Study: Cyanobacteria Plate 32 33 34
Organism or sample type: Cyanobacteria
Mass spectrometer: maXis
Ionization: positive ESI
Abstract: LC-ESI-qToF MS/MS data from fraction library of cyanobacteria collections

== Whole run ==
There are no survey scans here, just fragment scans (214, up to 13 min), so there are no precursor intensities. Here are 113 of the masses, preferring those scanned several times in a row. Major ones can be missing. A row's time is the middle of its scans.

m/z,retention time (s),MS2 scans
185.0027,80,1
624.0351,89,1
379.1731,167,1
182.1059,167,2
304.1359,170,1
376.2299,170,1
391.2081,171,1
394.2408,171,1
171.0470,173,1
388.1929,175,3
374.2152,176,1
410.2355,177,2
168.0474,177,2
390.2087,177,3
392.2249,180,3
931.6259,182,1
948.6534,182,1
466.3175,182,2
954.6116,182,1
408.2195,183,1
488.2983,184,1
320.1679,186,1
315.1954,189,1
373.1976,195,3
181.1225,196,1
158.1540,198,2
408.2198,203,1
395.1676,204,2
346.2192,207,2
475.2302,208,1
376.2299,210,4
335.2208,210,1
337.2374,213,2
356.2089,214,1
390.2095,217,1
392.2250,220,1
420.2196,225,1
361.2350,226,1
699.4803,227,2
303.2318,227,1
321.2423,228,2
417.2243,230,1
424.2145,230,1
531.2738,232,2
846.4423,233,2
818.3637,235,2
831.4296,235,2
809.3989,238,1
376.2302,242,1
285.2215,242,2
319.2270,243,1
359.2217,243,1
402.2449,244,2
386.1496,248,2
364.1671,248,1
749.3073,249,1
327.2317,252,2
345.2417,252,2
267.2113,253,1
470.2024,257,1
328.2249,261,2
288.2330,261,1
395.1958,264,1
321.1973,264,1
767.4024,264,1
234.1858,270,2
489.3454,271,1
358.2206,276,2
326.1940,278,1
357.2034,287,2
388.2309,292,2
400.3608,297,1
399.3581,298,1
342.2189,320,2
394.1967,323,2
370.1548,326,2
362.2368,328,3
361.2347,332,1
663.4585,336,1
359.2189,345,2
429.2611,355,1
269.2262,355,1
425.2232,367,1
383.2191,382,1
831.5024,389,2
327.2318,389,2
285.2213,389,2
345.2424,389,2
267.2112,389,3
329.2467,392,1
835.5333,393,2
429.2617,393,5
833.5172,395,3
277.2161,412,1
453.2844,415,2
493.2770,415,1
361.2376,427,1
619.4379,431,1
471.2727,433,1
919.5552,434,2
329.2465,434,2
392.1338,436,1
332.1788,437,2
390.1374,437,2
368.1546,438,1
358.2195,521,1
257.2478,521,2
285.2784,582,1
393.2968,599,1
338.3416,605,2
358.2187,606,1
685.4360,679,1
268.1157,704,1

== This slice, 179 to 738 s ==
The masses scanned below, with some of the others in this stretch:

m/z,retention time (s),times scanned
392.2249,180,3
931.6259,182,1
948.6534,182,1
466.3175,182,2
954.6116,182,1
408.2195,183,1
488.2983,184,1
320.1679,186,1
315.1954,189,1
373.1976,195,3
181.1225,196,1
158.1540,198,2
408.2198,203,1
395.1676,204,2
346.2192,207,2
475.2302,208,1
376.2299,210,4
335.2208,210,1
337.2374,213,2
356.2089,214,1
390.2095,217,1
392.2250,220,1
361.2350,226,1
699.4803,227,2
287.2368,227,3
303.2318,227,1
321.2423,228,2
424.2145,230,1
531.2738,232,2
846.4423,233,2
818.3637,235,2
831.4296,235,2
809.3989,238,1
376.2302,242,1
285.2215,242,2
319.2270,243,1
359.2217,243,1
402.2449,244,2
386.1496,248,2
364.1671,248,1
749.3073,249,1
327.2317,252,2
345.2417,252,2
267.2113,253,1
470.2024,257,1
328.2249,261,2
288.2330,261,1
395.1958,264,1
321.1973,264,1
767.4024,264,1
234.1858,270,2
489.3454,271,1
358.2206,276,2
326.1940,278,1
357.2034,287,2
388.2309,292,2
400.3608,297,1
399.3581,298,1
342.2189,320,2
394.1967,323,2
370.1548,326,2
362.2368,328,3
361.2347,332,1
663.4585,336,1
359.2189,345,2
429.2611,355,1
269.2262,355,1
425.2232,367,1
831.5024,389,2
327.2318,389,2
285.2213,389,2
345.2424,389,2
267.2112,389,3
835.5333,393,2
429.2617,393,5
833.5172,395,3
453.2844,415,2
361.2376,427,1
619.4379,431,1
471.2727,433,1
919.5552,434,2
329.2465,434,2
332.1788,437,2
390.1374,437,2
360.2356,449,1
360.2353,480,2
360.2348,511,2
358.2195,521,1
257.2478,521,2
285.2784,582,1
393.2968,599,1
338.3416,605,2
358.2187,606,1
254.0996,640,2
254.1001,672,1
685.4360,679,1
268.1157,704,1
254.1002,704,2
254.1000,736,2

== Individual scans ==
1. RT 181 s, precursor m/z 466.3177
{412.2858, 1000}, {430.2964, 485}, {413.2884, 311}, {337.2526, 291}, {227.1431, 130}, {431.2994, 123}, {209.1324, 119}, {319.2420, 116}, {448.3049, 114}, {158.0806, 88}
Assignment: [M+H]+ of glycocholic acid (C26H43NO6); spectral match. CC(CCC(=O)NCC(=O)O)C1CCC2C3C(O)CC4CC(O)CCC4(C)C3CC(O)C12C Regioisomers cannot be ruled out by MS2. Class: Lipids and lipid-like molecules > Steroids and steroid derivatives.
Peak formulas, by exact mass: 158.0806 = C7H12NO3+; 209.1324 = C16H17+; 227.1431 = C16H19O+; 319.2420 = C24H31+; 337.2526 = C24H33O+; 412.2858 = C26H38NO3+ loss of 3 H2O; 430.2964 = C26H40NO4+ loss of 2 H2O; 448.3049 = C26H42NO5+ loss of H2O

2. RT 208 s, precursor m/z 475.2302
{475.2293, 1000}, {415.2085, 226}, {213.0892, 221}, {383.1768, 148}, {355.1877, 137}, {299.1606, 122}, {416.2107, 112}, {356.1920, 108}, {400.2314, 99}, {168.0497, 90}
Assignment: Tentative composition C24H36NaO8+. A better scan would help confirm this.

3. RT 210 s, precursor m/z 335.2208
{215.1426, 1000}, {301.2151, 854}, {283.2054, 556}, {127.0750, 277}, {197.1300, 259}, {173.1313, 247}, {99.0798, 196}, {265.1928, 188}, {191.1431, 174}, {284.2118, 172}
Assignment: Tentative composition C20H31O4+.

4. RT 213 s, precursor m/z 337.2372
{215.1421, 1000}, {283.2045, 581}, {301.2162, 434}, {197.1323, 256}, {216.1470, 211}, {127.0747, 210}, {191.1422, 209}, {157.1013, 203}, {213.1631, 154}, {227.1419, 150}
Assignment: Tentative composition C20H33O4+. Another ion of the same compound would help confirm this. Some main peaks are unassigned, so the spectrum may be mixed.

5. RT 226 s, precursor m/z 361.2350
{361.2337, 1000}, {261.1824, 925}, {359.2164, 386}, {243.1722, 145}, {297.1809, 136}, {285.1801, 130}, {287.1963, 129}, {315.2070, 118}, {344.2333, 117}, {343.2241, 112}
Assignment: Tentative composition C20H34NaO4+. Likely class: Prenol lipids.
Peak formulas, by exact mass: 243.1722 = C15H24NaO+; 261.1824 = C15H26NaO2+; 287.1963 = C17H28NaO2+ loss of C3H6O2; 343.2241 = C20H32NaO3+ loss of H2O; 344.2333 = C20H33NaO3+•; 361.2337 = precursor
Chance of each structure for C20H34O4 [M+Na]+: CC=C(C)C(=O)OC1CC2(C)CCC(C(C)C)C2(O)CCC1(C)O 19%; none of these 81%

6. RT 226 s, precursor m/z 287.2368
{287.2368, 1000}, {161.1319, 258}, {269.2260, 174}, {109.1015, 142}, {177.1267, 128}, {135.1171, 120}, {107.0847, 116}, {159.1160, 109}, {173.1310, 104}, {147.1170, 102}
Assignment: Composition C20H31O+; not identified further.
Peak formulas, by exact mass: 107.0847 = C8H11+; 109.1015 = C8H13+; 135.1171 = C10H15+; 147.1170 = C11H15+; 159.1160 = C12H15+; 161.1319 = C12H17+; 177.1267 = C12H17O+; 269.2260 = C20H29+ loss of H2O; 287.2368 = precursor

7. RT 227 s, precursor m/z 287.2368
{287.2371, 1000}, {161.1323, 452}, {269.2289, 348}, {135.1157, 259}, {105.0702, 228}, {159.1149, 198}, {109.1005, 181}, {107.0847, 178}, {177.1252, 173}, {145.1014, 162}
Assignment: Composition C20H31O+; not identified further.
Peak formulas, by exact mass: 105.0702 = C8H9+; 107.0847 = C8H11+; 109.1005 = C8H13+; 135.1157 = C10H15+; 145.1014 = C11H13+; 161.1323 = C12H17+; 287.2371 = precursor

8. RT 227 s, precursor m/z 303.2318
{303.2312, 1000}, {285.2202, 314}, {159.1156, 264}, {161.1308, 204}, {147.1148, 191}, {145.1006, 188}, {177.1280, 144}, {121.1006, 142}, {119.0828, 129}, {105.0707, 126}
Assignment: Composition C20H31O2+; not identified further.

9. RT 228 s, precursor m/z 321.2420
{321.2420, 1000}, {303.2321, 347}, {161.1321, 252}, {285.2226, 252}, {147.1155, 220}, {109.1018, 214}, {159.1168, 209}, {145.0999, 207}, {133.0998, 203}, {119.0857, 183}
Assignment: Composition C20H33O3+; not identified further.
Peak formulas, by exact mass: 109.1018 = C8H13+; 119.0857 = C9H11+; 159.1168 = C12H15+; 161.1321 = C12H17+; 285.2226 = C20H29O+ loss of 2 H2O; 303.2321 = C20H31O2+ loss of H2O; 321.2420 = precursor

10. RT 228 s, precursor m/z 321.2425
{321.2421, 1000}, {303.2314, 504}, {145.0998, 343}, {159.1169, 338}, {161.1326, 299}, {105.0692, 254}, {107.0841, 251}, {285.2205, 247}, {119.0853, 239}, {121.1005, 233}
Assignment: Composition C20H33O3+; not identified further.
Peak formulas, by exact mass: 105.0692 = C8H9+; 119.0853 = C9H11+; 121.1005 = C9H13+; 159.1169 = C12H15+; 161.1326 = C12H17+; 285.2205 = C20H29O+ loss of 2 H2O; 303.2314 = C20H31O2+ loss of H2O; 321.2421 = precursor

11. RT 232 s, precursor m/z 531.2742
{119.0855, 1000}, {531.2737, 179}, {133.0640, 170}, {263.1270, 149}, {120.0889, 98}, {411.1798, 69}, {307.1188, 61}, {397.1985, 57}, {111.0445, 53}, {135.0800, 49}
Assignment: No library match. Formula: undetermined. Low-mass fragments fit 119.0855 C9H11+, 111.0445 C6H7O2+.

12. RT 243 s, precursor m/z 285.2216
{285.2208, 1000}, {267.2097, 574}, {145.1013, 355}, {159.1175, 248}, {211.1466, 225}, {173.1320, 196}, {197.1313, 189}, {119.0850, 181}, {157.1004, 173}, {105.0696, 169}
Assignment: Composition C20H29O+; not identified further.
Peak formulas, by exact mass: 105.0696 = C8H9+; 119.0850 = C9H11+; 145.1013 = C11H13+; 157.1004 = C12H13+; 159.1175 = C12H15+; 173.1320 = C13H17+; 197.1313 = C15H17+ loss of C5H12O; 211.1466 = C16H19+ loss of C4H10O; 267.2097 = C20H27+ loss of H2O; 285.2208 = precursor

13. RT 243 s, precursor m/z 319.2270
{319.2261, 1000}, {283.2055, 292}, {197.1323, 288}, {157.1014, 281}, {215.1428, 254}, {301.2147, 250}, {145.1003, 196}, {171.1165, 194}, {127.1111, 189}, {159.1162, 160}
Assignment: Composition C20H31O3+; not identified further.

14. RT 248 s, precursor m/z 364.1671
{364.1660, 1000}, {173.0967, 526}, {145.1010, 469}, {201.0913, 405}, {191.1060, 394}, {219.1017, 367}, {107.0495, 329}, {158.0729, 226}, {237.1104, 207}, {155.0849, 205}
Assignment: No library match. Candidate ion formulas, none certain: C19H27NO4P+, score 0.64. Under C19H27NO4P+: fragments: 173.0967 C12H13O+, 155.0849 C12H11+, 145.1010 C11H13+, 107.0495 C7H7O+.

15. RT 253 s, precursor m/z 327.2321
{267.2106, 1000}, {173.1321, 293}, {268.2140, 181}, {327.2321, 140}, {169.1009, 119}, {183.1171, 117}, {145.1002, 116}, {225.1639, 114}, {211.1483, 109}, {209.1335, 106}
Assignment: Composition C22H31O2+; not identified further.
Peak formulas, by exact mass: 145.1002 = C11H13+; 169.1009 = C13H13+; 173.1321 = C13H17+; 183.1171 = C14H15+; 209.1335 = C16H17+; 211.1483 = C16H19+; 225.1639 = C17H21+; 267.2106 = C20H27+ loss of C2H4O2; 327.2321 = precursor

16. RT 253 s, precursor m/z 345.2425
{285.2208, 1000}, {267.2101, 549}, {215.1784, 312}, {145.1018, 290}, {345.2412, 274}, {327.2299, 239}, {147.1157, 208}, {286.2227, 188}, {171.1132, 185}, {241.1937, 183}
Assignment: Composition C22H33O3+; not identified further.
Peak formulas, by exact mass: 145.1018 = C11H13+; 147.1157 = C11H15+; 215.1784 = C16H23+; 241.1937 = C18H25+; 267.2101 = C20H27+ loss of C2H6O3; 285.2208 = C20H29O+ loss of C2H4O2; 327.2299 = C22H31O2+ loss of H2O; 345.2412 = precursor

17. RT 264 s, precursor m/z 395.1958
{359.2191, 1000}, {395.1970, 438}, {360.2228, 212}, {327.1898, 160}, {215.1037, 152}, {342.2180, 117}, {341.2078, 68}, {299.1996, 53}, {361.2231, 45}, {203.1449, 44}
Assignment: Ion C20H33ClNaO4+, likely [M+Na]+ of C20H33ClO4; structure open.
Peak formulas, by exact mass: 215.1037 = C12H16NaO2+; 359.2191 = C20H32NaO4+ loss of HCl; 395.1970 = precursor
Chance of each structure for C20H33ClO4 [M+Na]+: CCCCCC(O)C=CC1C(O)CC(Cl)C1CC=CCCCC(=O)O 11%; none of these 89%

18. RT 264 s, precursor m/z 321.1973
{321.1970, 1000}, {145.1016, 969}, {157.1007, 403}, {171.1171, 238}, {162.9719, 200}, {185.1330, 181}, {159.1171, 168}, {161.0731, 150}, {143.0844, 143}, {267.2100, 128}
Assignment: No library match. Formula: undetermined. Low-mass fragments fit 171.1171 C13H15+, 159.1171 C12H15+, 157.1007 C12H13+, 145.1016 C11H13+.

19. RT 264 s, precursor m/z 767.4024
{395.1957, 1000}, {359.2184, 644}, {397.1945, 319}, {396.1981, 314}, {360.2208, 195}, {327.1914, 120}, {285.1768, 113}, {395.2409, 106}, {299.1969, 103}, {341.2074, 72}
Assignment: Appears at about the same time as scan 17, and together they fit one molecule, C20H33ClO4, as [M+Na]+ there and [2M+Na]+ here. The ion is then C40H66Cl2NaO8+.
Peak formulas, by exact mass: 299.1969 = C18H28NaO2+; 359.2184 = C20H32NaO4+

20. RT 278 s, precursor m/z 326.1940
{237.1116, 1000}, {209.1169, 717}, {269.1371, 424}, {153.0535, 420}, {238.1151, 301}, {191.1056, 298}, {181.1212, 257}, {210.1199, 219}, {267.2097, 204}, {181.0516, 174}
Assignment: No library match. Formula: undetermined.

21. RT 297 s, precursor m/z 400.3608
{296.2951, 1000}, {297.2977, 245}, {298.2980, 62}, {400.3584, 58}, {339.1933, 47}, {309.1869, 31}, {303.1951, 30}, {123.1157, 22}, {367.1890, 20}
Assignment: [M+H]+ of C23H46N2O3; probably pendecamaine, CCCCCCCCCCCCCCCC(=O)NCCC[N+](C)(C)CC(=O)[O-] or a near isomer. What was isolated is the M+1 isotope of that ion.

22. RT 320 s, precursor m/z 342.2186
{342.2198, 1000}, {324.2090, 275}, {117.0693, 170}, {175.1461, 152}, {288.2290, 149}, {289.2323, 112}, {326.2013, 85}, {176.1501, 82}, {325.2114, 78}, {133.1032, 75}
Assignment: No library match. Formula: undetermined. Neutral losses: H2O to 324.2090. Low-mass fragments fit 117.0693 C9H9+.

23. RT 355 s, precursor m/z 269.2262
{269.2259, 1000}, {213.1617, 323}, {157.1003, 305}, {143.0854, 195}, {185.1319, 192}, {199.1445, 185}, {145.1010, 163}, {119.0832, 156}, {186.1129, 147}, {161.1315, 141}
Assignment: Tentative composition C20H29+.

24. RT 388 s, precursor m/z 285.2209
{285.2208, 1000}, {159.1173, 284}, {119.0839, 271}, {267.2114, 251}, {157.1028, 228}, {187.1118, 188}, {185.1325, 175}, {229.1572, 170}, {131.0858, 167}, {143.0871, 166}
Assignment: Composition C20H29O+; not identified further. A better scan would help confirm this.

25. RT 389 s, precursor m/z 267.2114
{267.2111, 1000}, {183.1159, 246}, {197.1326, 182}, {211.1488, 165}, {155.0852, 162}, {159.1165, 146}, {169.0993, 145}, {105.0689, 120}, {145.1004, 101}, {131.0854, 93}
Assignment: Composition C20H27+; not identified further.
Peak formulas, by exact mass: 105.0689 = C8H9+; 131.0854 = C10H11+; 145.1004 = C11H13+; 155.0852 = C12H11+; 159.1165 = C12H15+; 183.1159 = C14H15+ loss of C6H12; 197.1326 = C15H17+ loss of C5H10; 211.1488 = C16H19+ loss of C4H8; 267.2111 = precursor

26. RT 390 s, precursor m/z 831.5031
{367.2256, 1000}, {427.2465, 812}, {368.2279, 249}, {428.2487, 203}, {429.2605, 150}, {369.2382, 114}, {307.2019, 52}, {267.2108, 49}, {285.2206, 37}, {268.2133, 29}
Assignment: Composition C48H72NaO10+; not identified further. Likely class: Prenol lipids.
Peak formulas, by exact mass: 267.2108 = C20H27+; 307.2019 = C20H28NaO+; 369.2382 = C22H34NaO3+

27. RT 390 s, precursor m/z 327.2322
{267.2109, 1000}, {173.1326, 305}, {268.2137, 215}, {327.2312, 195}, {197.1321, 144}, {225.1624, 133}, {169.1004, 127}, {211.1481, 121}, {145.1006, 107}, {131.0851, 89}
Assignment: Composition C22H31O2+; not identified further.
Peak formulas, by exact mass: 131.0851 = C10H11+; 145.1006 = C11H13+; 169.1004 = C13H13+; 173.1326 = C13H17+; 197.1321 = C15H17+; 211.1481 = C16H19+; 225.1624 = C17H21+; 267.2109 = C20H27+ loss of C2H4O2; 327.2312 = precursor

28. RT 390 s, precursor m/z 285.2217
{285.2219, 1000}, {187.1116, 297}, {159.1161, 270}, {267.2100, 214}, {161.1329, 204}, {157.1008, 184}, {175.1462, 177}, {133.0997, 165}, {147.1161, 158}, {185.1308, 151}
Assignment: Composition C20H29O+; not identified further.
Peak formulas, by exact mass: 147.1161 = C11H15+; 157.1008 = C12H13+; 159.1161 = C12H15+; 161.1329 = C12H17+; 187.1116 = C13H15O+ loss of C7H14; 267.2100 = C20H27+ loss of H2O; 285.2219 = precursor

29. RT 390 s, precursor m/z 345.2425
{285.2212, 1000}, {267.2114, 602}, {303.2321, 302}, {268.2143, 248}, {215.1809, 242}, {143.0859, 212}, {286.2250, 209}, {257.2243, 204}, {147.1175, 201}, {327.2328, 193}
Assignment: Composition C22H33O3+; not identified further.
Peak formulas, by exact mass: 143.0859 = C11H11+; 147.1175 = C11H15+; 267.2114 = C20H27+ loss of C2H6O3; 285.2212 = C20H29O+ loss of C2H4O2; 303.2321 = C20H31O2+ loss of C2H2O; 327.2328 = C22H31O2+ loss of H2O

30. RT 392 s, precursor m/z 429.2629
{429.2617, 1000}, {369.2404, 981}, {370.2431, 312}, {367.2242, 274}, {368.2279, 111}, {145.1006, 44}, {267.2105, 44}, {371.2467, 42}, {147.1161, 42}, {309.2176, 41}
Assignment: Ion C24H38NaO5+, likely [M+Na]+ of C24H38O5; structure open.
Peak formulas, by exact mass: 145.1006 = C11H13+; 147.1161 = C11H15+; 267.2105 = C20H27+; 309.2176 = C20H30NaO+; 369.2404 = C22H34NaO3+ loss of C2H4O2; 429.2617 = precursor

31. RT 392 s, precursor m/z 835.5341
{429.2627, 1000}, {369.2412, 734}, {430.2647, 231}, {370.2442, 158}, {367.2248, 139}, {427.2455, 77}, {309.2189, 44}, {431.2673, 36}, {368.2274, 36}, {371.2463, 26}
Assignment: Elutes with scan 30, and together they fit one molecule, C24H38O5, as [M+Na]+ there and [2M+Na]+ here. The ion is then C48H76NaO10+.
Peak formulas, by exact mass: 309.2189 = C20H30NaO+

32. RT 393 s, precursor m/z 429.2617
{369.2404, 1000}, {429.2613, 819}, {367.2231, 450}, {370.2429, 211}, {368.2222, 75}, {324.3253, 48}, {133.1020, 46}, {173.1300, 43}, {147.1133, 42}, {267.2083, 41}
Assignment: Ion C24H38NaO5+, likely [M+Na]+ of C24H38O5; structure open.
Peak formulas, by exact mass: 133.1020 = C10H13+; 367.2231 = C22H32NaO3+ loss of C2H6O2; 369.2404 = C22H34NaO3+ loss of C2H4O2; 429.2613 = precursor

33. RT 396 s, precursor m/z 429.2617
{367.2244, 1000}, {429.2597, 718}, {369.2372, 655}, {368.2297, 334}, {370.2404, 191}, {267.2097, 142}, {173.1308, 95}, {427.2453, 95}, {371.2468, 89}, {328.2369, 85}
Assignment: Ion C24H38NaO5+, likely [M+Na]+ of C24H38O5; structure open.

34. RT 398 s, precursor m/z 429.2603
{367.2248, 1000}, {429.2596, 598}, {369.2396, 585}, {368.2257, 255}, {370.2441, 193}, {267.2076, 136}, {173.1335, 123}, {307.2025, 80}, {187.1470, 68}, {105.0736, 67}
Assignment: Ion C24H38NaO5+, likely [M+Na]+ of C24H38O5; structure open.
Peak formulas, by exact mass: 173.1335 = C13H17+; 187.1470 = C14H19+; 307.2025 = C20H28NaO+; 369.2396 = C22H34NaO3+ loss of C2H4O2; 429.2596 = precursor

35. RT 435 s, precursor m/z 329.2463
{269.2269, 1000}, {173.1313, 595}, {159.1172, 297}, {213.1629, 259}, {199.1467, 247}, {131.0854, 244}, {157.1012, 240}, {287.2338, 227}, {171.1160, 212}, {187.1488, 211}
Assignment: Composition C22H33O2+; not identified further.
Peak formulas, by exact mass: 131.0854 = C10H11+; 157.1012 = C12H13+; 159.1172 = C12H15+; 171.1160 = C13H15+; 173.1313 = C13H17+; 187.1488 = C14H19+; 199.1467 = C15H19+; 213.1629 = C16H21+; 269.2269 = C20H29+ loss of C2H4O2

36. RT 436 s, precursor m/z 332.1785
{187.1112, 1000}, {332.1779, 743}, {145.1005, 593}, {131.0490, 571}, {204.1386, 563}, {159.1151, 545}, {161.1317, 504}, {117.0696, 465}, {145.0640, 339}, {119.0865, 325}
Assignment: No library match. Formula: undetermined. Low-mass fragments fit 161.1317 C12H17+, 145.1005 C11H13+, 119.0865 C9H11+, 117.0696 C9H9+.

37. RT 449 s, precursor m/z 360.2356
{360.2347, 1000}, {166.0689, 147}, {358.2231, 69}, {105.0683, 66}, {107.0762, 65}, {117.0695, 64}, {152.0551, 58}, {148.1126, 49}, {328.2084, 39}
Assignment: Ion C22H34NOS+, likely [M+H]+ of C22H33NOS; structure open.
Peak formulas, by exact mass: 117.0695 = C9H9+; 148.1126 = C10H14N+; 166.0689 = C9H12NS+; 328.2084 = C21H30NS+ loss of CH4O; 360.2347 = precursor
Chance of each structure for C22H33NOS [M+H]+: Curacin D, C=CCC(CCC=CC=CCCC=CC1CSC(C2CC2C)=N1)OC 46%; C=CCC(CCC(C)=CC=CCCC=CC1CSC(C2CC2)=N1)OC 12%; C=CCC(O)CCC(C)=CC=CCCC=CC1CSC(C2CC2C)=N1 4%; none of these 38%

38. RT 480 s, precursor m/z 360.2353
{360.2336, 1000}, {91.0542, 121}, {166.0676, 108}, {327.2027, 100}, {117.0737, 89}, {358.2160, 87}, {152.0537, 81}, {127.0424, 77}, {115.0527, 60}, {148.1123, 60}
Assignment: [M+H]+ of C22H33NOS; a weak lead is Curacin D, C=CCC(CCC=CC=CCCC=CC1CSC(C2CC2C)=N1)OC or something close to it. A better scan would help confirm this.
Peak formulas, by exact mass: 91.0542 = C7H7+; 117.0737 = C6H13S+; 127.0424 = C9H5N+•; 148.1123 = C10H14N+; 152.0537 = C8H10NS+; 166.0676 = C9H12NS+; 327.2027 = C21H29NS+•; 360.2336 = precursor
Chance of each structure for C22H33NOS [M+H]+: Curacin D, C=CCC(CCC=CC=CCCC=CC1CSC(C2CC2C)=N1)OC 23%; C=CCC(CCC(C)=CC=CCCC=CC1CSC(C2CC2)=N1)OC 4%; C=CCC(O)CCC(C)=CC=CCCC=CC1CSC(C2CC2C)=N1 4%; none of these 69%

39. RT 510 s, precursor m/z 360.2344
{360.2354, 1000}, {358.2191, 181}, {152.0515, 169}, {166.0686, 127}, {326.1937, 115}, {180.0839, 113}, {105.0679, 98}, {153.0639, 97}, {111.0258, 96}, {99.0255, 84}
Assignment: Tentative composition C22H34NOS+. A better scan would help confirm this.

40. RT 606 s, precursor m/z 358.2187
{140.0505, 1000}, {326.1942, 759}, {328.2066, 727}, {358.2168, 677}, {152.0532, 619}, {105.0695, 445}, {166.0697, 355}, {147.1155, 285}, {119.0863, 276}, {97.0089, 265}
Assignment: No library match. Formula: undetermined. Neutral losses: CH2O to 328.2066. Low-mass fragments fit 140.0505 C10H6N+, 119.0863 C9H11+, 105.0695 C8H9+.

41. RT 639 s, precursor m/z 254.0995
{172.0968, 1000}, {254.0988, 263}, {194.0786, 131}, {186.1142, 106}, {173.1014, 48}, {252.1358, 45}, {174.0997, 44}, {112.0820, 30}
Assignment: Ion C10H17NNaO5+, likely [M+Na]+ of C10H17NO5; structure open. Likely class: Carboxylic acids and derivatives.
Peak formulas, by exact mass: 172.0968 = C8H14NO3+ loss of C2H3NaO2; 194.0786 = C8H13NNaO3+ loss of C2H4O2; 254.0988 = precursor
Chance of each structure for C10H17NO5 [M+Na]+: 2-[acetyl(2-acetyloxyethyl)amino]ethyl acetate, CC(=O)OCCN(CCOC(C)=O)C(C)=O 42%; (2-acetamido-3-acetyloxybutyl) acetate, CC(=O)NC(COC(C)=O)C(C)OC(C)=O 4%; CC(=O)OCC(COC(C)=O)N(C)C(C)=O (in silico) 3%; none of these 51%

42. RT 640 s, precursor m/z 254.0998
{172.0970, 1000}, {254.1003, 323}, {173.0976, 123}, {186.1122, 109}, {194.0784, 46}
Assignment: Ion C10H17NNaO5+, likely [M+Na]+ of C10H17NO5; structure open. Likely class: Carboxylic acids and derivatives.
Peak formulas, by exact mass: 172.0970 = C8H14NO3+ loss of C2H3NaO2; 186.1122 = C9H16NO3+ loss of CHNaO2; 194.0784 = C8H13NNaO3+ loss of C2H4O2; 254.1003 = precursor
Chance of each structure for C10H17NO5 [M+Na]+: 2-[acetyl(2-acetyloxyethyl)amino]ethyl acetate, CC(=O)OCCN(CCOC(C)=O)C(C)=O 42%; (2-acetamido-3-acetyloxybutyl) acetate, CC(=O)NC(COC(C)=O)C(C)OC(C)=O 4%; CC(=O)OCC(COC(C)=O)N(C)C(C)=O (in silico) 3%; none of these 51%

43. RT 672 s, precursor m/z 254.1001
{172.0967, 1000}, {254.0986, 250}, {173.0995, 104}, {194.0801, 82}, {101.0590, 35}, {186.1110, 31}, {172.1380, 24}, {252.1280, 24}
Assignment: Ion C10H17NNaO5+, likely [M+Na]+ of C10H17NO5; structure open. Likely class: Carboxylic acids and derivatives.
Peak formulas, by exact mass: 172.0967 = C8H14NO3+ loss of C2H3NaO2; 194.0801 = C10H12NO3+; 254.0986 = precursor
Chance of each structure for C10H17NO5 [M+Na]+: 2-[acetyl(2-acetyloxyethyl)amino]ethyl acetate, CC(=O)OCCN(CCOC(C)=O)C(C)=O 42%; (2-acetamido-3-acetyloxybutyl) acetate, CC(=O)NC(COC(C)=O)C(C)OC(C)=O 4%; CC(=O)OCC(COC(C)=O)N(C)C(C)=O (in silico) 3%; none of these 51%

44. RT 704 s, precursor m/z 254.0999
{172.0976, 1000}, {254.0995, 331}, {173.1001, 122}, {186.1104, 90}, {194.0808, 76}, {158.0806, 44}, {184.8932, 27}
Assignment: Ion C10H17NNaO5+, likely [M+Na]+ of C10H17NO5; structure open. Likely class: Carboxylic acids and derivatives.
Peak formulas, by exact mass: 158.0806 = C7H12NO3+ loss of C3H5NaO2; 172.0976 = C8H14NO3+ loss of C2H3NaO2; 194.0808 = C10H12NO3+; 254.0995 = precursor
Chance of each structure for C10H17NO5 [M+Na]+: 2-[acetyl(2-acetyloxyethyl)amino]ethyl acetate, CC(=O)OCCN(CCOC(C)=O)C(C)=O 42%; (2-acetamido-3-acetyloxybutyl) acetate, CC(=O)NC(COC(C)=O)C(C)OC(C)=O 4%; CC(=O)OCC(COC(C)=O)N(C)C(C)=O (in silico) 3%; none of these 51%

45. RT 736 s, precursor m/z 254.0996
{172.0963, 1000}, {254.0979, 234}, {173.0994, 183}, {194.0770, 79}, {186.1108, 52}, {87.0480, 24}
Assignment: Ion C10H17NNaO5+, likely [M+Na]+ of C10H17NO5; structure open. Likely class: Carboxylic acids and derivatives.
Peak formulas, by exact mass: 172.0963 = C8H14NO3+ loss of C2H3NaO2; 254.0979 = precursor
Chance of each structure for C10H17NO5 [M+Na]+: 2-[acetyl(2-acetyloxyethyl)amino]ethyl acetate, CC(=O)OCCN(CCOC(C)=O)C(C)=O 42%; (2-acetamido-3-acetyloxybutyl) acetate, CC(=O)NC(COC(C)=O)C(C)OC(C)=O 4%; CC(=O)OCC(COC(C)=O)N(C)C(C)=O (in silico) 3%; none of these 51%

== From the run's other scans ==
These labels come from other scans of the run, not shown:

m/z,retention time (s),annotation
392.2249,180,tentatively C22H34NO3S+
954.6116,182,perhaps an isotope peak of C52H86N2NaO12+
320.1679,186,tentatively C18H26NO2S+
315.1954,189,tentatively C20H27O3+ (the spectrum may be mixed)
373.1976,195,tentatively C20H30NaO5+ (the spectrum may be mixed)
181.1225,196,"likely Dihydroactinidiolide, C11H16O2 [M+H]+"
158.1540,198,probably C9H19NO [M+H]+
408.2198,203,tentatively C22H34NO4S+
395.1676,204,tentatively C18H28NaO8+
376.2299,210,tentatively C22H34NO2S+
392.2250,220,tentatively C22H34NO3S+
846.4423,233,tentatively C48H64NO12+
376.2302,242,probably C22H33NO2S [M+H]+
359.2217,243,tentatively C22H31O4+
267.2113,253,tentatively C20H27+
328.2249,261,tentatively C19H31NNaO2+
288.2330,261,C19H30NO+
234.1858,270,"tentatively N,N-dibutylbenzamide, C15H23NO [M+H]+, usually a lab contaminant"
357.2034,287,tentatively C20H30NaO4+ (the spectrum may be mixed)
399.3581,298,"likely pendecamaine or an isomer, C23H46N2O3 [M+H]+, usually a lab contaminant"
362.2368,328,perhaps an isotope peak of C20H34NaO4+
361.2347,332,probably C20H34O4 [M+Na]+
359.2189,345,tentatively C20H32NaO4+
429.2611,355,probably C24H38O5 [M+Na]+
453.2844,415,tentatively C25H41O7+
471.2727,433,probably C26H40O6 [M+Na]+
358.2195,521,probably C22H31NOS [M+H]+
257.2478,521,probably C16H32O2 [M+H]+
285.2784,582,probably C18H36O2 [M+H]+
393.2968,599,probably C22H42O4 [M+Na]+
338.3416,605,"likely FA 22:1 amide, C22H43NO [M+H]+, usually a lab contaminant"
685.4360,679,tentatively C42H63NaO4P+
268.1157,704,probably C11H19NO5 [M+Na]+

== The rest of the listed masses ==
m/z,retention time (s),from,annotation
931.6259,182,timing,probably [2M+H]+ of the molecule that gives 466.3175 (putatively glycocholic acid)
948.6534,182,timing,probably [2M+NH4]+ of the molecule that gives 466.3175 (putatively glycocholic acid)
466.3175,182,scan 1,"putatively glycocholic acid, C26H43NO6 [M+H]+"
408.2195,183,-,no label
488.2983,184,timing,probably [M+Na]+ of the molecule that gives 466.3175 (putatively glycocholic acid)
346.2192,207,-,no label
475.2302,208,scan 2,tentatively C24H36NaO8+
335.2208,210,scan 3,tentatively C20H31O4+
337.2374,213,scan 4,tentatively C20H33O4+ (the spectrum may be mixed)
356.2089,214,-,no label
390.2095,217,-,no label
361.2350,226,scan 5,tentatively C20H34NaO4+
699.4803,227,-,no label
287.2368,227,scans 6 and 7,C20H31O+
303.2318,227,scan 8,probably C20H31O2+
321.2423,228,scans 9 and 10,C20H33O3+
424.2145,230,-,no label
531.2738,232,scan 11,no label
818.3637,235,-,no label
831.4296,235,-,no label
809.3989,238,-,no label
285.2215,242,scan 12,C20H29O+
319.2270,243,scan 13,probably C20H31O3+
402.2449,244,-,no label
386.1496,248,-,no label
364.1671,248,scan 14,no label
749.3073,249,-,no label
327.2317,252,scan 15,C22H31O2+
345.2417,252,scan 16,C22H33O3+
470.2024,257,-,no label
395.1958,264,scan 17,probably C20H33ClO4 [M+Na]+
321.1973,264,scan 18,no label
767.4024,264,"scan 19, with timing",probably [2M+Na]+ of the molecule that gives 395.1958 (C20H33ClO4)
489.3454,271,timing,"probably [2M+Na]+ of the molecule that gives 234.1858 (tentatively N,N-dibutylbenzamide), usually a lab contaminant"
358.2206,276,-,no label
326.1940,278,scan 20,no label
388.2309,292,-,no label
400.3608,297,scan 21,perhaps an isotope peak of C23H47N2O3+
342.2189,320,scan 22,no label
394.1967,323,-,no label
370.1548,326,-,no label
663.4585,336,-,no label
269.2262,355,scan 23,tentatively C20H29+
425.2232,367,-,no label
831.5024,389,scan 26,C48H72NaO10+
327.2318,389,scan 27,C22H31O2+
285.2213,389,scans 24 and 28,probably C20H29O+
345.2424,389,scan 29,C22H33O3+
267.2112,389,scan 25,C20H27+
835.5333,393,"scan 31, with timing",probably [2M+Na]+ of the molecule that gives 429.2617 (C24H38O5)
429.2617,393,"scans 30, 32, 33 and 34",probably C24H38O5 [M+Na]+
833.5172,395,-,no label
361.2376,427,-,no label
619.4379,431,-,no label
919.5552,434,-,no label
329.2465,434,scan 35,C22H33O2+
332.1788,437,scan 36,no label
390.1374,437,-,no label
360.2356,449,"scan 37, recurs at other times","probably C22H33NOS [M+H]+ (perhaps background, or a peak's tail)"
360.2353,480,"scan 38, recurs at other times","tentatively Curacin D or an isomer, C22H33NOS [M+H]+ (perhaps background, or a peak's tail)"
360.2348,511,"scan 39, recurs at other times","tentatively C22H34NOS+ (perhaps background, or a peak's tail)"
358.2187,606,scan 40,no label
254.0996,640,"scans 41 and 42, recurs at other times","probably C10H17NO5 [M+Na]+ (perhaps background, or a peak's tail)"
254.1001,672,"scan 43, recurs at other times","probably C10H17NO5 [M+Na]+ (perhaps background, or a peak's tail)"
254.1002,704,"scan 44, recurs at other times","probably C10H17NO5 [M+Na]+ (perhaps background, or a peak's tail)"
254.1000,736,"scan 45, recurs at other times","probably C10H17NO5 [M+Na]+ (perhaps background, or a peak's tail)"

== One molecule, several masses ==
- At 182 s, 4 masses probably come from one molecule, putatively glycocholic acid (C26H43NO6): 466.3175 [M+H]+, 488.2983 [M+Na]+, 931.6259 [2M+H]+ and 948.6534 [2M+NH4]+.
- At 264 s, 2 masses probably come from one molecule, C20H33ClO4: 395.1958 [M+Na]+ and 767.4024 [2M+Na]+.
- At 270 s, 2 masses probably come from one molecule, tentatively N,N-dibutylbenzamide (C15H23NO), usually a lab contaminant: 234.1858 [M+H]+ and 489.3454 [2M+Na]+.
- At 393 s, 2 masses probably come from one molecule, C24H38O5: 429.2617 [M+Na]+ and 835.5333 [2M+Na]+.